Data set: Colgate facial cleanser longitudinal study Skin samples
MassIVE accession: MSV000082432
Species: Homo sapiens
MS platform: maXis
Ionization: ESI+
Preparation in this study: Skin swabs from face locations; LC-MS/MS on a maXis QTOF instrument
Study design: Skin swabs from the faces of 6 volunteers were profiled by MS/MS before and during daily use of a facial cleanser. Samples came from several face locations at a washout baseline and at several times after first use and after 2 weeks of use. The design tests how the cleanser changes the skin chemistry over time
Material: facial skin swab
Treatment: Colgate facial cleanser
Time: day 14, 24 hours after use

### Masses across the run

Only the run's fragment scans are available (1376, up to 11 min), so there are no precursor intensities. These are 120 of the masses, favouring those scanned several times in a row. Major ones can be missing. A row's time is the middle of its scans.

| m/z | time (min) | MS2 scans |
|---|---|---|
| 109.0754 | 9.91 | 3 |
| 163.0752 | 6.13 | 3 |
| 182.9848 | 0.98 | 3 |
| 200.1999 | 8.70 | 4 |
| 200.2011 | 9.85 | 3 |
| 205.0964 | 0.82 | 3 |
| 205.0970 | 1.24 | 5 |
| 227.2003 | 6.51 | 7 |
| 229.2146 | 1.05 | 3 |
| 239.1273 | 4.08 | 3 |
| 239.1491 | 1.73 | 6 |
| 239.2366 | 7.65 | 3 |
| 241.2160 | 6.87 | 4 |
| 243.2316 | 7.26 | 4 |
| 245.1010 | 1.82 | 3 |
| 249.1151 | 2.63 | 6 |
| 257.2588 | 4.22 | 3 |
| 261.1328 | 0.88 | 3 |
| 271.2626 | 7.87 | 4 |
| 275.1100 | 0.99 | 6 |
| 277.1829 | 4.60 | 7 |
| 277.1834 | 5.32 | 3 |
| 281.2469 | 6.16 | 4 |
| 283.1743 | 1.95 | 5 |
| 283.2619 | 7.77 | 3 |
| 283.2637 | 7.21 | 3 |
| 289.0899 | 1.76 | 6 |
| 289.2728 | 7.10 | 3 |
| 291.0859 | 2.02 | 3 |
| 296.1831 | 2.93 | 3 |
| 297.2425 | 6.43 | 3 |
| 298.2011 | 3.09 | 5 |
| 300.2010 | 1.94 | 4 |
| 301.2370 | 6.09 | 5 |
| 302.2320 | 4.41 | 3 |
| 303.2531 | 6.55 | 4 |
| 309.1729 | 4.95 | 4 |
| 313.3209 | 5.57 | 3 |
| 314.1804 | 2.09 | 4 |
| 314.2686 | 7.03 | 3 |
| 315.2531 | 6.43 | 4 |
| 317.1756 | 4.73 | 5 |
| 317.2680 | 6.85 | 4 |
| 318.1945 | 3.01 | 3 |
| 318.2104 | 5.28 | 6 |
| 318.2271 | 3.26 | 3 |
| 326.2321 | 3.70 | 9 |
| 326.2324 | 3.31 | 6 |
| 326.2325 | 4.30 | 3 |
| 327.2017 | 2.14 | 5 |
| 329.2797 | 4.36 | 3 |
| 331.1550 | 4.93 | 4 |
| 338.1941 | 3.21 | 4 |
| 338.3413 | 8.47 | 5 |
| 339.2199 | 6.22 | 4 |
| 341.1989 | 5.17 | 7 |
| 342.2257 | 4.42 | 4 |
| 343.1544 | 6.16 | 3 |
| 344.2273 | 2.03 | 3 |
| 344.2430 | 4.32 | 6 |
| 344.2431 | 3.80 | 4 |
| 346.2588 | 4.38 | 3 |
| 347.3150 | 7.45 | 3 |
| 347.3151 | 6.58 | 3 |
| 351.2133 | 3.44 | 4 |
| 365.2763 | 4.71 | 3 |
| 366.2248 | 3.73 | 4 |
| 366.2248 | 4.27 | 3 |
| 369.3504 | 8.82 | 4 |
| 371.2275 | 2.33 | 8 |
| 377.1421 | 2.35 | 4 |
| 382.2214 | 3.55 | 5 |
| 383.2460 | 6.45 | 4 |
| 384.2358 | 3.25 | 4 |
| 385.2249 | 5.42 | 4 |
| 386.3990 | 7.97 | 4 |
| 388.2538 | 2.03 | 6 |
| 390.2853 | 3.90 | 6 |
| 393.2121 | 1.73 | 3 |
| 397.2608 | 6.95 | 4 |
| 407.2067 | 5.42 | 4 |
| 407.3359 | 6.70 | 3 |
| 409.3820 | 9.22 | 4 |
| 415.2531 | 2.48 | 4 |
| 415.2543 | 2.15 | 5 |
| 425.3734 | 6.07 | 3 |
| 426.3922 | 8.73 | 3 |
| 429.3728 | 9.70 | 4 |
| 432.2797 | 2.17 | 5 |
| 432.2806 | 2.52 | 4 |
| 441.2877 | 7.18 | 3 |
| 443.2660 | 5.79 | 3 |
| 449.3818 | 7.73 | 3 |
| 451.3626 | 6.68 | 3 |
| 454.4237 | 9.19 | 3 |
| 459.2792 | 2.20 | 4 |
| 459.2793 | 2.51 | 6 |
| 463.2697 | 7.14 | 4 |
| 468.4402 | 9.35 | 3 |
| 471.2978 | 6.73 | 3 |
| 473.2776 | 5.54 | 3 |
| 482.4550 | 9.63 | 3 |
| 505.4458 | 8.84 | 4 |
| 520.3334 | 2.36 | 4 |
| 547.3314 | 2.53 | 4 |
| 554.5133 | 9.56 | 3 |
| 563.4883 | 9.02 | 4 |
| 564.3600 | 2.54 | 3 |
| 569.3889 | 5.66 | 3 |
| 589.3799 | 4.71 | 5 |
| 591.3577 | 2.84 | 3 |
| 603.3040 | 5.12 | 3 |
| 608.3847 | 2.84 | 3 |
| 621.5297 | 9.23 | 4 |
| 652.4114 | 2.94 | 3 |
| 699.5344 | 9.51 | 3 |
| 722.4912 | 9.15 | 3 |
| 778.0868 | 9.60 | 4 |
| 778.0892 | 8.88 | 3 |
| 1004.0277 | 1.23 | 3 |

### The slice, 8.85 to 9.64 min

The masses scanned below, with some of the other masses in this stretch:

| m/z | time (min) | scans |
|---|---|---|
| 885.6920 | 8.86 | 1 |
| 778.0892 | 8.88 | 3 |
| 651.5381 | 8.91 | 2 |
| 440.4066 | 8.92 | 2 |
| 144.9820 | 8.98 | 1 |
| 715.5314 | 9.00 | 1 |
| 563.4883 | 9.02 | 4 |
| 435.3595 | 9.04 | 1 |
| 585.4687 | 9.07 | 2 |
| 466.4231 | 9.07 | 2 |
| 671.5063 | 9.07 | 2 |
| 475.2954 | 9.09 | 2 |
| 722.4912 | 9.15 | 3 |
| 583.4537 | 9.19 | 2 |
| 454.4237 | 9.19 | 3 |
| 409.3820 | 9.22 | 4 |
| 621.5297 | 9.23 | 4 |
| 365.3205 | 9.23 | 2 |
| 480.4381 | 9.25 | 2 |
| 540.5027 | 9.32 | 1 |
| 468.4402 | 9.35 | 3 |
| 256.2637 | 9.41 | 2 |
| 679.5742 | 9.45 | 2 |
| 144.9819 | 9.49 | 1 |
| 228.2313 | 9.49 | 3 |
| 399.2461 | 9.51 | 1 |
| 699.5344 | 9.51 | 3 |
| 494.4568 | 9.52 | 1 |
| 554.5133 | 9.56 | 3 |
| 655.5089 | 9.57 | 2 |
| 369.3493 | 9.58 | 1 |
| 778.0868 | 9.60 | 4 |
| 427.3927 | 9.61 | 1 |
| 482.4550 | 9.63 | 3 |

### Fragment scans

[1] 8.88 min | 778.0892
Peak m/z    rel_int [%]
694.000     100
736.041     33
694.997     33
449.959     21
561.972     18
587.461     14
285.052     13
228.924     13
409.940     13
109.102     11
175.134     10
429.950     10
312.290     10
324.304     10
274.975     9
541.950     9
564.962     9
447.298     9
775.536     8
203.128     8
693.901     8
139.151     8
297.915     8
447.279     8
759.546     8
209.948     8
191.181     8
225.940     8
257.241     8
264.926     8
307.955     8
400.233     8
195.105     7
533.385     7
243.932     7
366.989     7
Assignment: Losses from the precursor: C3H6 to 736.041. Low-mass fragments fit 109.102 C8H13+.

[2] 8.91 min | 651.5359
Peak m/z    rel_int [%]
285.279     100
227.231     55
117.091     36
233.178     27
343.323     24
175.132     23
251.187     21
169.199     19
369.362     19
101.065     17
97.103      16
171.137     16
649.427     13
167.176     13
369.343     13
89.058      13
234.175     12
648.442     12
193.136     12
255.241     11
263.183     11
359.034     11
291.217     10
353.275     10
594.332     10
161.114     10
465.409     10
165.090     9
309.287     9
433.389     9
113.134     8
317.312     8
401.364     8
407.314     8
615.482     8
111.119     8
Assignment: Tentative composition C36H75O9+. A better scan would help confirm this.

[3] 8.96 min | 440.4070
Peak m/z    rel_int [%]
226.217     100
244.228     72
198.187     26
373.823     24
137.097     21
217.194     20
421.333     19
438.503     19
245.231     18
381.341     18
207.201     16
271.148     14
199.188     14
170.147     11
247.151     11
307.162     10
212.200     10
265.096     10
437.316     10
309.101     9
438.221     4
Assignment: A weak lead: Cer 27:0;O3, C27H55NO4, [M+H-H2O]+.
Annotated peaks: m/z 137.097 C9H13O+; m/z 212.200 C13H26NO+; m/z 217.194 C16H25+; m/z 226.217 C14H28NO+; m/z 244.228 C14H30NO2+ (C13H24O lost)

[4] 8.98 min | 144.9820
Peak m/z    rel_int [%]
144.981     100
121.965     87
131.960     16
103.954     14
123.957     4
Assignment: Reads as inorganic or metal-containing ion.

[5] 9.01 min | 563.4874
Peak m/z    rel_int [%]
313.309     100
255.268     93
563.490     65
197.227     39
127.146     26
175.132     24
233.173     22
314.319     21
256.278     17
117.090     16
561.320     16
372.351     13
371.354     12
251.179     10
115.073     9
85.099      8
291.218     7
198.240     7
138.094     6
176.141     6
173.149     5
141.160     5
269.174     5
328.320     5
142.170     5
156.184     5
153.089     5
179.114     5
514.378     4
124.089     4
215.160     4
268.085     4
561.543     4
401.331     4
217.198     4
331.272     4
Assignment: Likely formula C32H66O7 ([M+H]+, ion C32H67O7+). Class: Organooxygen compounds.
Annotated peaks: m/z 117.090 C6H13O2+; m/z 197.227 C14H29+; m/z 255.268 C17H35O+; m/z 269.174 C15H25O4+; m/z 291.218 C15H31O5+; m/z 313.309 C20H41O2+; m/z 371.354 C23H47O3+ (C9H20O4 lost); m/z 563.490 C32H67O7+ precursor
Structure candidates for C32H66O7 [M+H]+, most likely first: 0.16 CCCCCCCCCCCCCCOCC(C)OCC(C)OCC(C)OCC(C)OCC(C)OCC(C)O (in silico); 0.84 something else

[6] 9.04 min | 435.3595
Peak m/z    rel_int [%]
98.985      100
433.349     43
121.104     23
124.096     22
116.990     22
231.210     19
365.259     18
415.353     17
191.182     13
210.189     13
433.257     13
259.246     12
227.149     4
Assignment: Likely formula C24H51O4P ([M+H]+, ion C24H52O4P+).

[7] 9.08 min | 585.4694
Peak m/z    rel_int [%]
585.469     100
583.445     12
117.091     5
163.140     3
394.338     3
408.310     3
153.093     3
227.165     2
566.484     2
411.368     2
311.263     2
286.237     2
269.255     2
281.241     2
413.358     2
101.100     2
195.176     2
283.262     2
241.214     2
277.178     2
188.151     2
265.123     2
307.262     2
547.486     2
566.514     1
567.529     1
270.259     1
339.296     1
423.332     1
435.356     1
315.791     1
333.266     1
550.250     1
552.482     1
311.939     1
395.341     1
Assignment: Appears at about the same time as scan 5, and the two masses fit one molecule, C32H66O7, as [M+H]+ there and [M+Na]+ here. So this ion is probably C32H66NaO7+.

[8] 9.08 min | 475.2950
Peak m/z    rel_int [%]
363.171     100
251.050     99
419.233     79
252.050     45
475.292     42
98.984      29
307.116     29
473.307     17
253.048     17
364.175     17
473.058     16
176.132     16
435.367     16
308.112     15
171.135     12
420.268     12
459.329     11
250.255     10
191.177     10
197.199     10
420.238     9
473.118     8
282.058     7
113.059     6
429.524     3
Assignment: Likely formula C28H43O4P ([M+H]+, ion C28H44O4P+).

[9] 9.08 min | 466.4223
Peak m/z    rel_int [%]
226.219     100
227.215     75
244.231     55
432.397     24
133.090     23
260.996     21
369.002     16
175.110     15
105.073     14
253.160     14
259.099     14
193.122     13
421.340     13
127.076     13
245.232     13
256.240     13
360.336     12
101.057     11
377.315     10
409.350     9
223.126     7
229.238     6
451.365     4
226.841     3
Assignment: Tentative composition C29H56NO3+. A better scan would help confirm this. Much of the strong signal is not assigned to this ion.

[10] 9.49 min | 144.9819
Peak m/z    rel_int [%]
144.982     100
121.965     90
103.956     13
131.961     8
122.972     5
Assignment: Tentative composition C5H2N2NaS+. A better scan would help confirm this. Much of the strong signal is not assigned to this ion.

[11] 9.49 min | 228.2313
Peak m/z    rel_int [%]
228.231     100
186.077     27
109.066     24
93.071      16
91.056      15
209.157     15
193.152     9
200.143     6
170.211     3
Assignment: Tentative composition C14H30NO+. A better scan would help confirm this.

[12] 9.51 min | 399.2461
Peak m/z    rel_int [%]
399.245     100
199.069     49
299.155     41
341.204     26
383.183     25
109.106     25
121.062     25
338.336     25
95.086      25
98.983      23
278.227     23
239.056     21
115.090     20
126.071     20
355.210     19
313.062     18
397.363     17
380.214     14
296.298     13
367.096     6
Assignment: Tentative composition C18H36N2NaO6+.

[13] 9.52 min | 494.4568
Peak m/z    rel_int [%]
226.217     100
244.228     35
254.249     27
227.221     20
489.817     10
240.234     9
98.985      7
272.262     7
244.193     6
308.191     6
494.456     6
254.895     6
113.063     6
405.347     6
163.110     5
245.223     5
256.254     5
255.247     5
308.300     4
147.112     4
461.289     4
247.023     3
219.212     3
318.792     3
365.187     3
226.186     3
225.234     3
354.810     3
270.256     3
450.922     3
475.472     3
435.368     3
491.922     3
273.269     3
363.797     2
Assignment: Tentative composition C31H60NO3+. A better scan would help confirm this.
Annotated peaks: m/z 226.217 C14H28NO+; m/z 240.234 C15H30NO+; m/z 244.193 C13H26NO3+; m/z 244.228 C14H30NO2+; m/z 254.249 C16H32NO+; m/z 494.456 C31H60NO3+ precursor

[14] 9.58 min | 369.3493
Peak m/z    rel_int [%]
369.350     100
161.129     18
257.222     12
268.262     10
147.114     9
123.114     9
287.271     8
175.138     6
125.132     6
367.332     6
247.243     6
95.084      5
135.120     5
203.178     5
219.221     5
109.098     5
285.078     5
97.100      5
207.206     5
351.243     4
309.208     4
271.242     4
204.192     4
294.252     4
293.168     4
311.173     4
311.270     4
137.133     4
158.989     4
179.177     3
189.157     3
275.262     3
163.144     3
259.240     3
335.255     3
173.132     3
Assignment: Tentative composition C27H45+.

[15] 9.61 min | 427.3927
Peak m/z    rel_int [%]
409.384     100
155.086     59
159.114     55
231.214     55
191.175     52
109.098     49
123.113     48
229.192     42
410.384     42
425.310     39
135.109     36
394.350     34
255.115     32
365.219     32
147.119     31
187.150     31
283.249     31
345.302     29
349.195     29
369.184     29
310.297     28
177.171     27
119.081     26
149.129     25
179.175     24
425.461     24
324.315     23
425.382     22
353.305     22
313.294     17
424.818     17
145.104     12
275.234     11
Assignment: Losses from the precursor: H2O to 409.384. Low-mass fragments fit 155.086 C12H11+, 119.081 C4H11N2O2+.

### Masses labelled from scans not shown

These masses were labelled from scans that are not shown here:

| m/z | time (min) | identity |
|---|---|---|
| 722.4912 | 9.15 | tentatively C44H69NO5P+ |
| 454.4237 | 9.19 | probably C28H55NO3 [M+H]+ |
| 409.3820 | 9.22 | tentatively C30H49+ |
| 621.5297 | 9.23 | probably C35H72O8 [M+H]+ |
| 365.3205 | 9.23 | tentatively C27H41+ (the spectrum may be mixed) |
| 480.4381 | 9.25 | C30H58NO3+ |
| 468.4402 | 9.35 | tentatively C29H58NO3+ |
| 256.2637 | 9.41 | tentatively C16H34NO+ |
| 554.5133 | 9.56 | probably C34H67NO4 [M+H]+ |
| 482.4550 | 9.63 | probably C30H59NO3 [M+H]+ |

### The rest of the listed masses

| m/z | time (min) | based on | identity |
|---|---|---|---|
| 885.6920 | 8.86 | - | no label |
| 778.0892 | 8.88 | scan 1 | no label |
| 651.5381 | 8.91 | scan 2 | tentatively C36H75O9+ |
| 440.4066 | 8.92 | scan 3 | tentatively Cer 27:0;O3, C27H55NO4 [M+H-H2O]+ |
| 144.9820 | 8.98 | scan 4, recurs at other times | probably an inorganic or metal-containing ion (perhaps background, or a peak's tail) |
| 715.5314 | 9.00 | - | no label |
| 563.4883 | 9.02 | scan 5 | probably C32H66O7 [M+H]+ |
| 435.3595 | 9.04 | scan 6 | probably C24H51O4P [M+H]+ |
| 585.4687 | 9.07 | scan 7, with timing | probably [M+Na]+ of the molecule that gives 563.4883 (C32H66O7) |
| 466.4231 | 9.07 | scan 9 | tentatively C29H56NO3+ (the spectrum may be mixed) |
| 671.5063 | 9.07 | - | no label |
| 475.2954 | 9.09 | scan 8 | probably C28H43O4P [M+H]+ |
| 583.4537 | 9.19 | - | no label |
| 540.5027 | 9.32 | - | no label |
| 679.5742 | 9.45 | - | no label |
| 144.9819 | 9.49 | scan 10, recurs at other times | tentatively C5H2N2NaS+ (the spectrum may be mixed) (perhaps background, or a peak's tail) |
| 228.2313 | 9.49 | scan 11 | tentatively C14H30NO+ |
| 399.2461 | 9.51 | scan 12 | tentatively C18H36N2NaO6+ |
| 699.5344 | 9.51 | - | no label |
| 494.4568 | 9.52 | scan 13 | tentatively C31H60NO3+ |
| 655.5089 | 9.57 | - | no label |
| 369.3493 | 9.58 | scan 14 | tentatively C27H45+ |
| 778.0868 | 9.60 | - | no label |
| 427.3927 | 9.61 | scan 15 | no label |

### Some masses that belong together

- At 9.02 min, 2 masses probably come from one molecule, C32H66O7: 563.4883 [M+H]+ and 585.4687 [M+Na]+.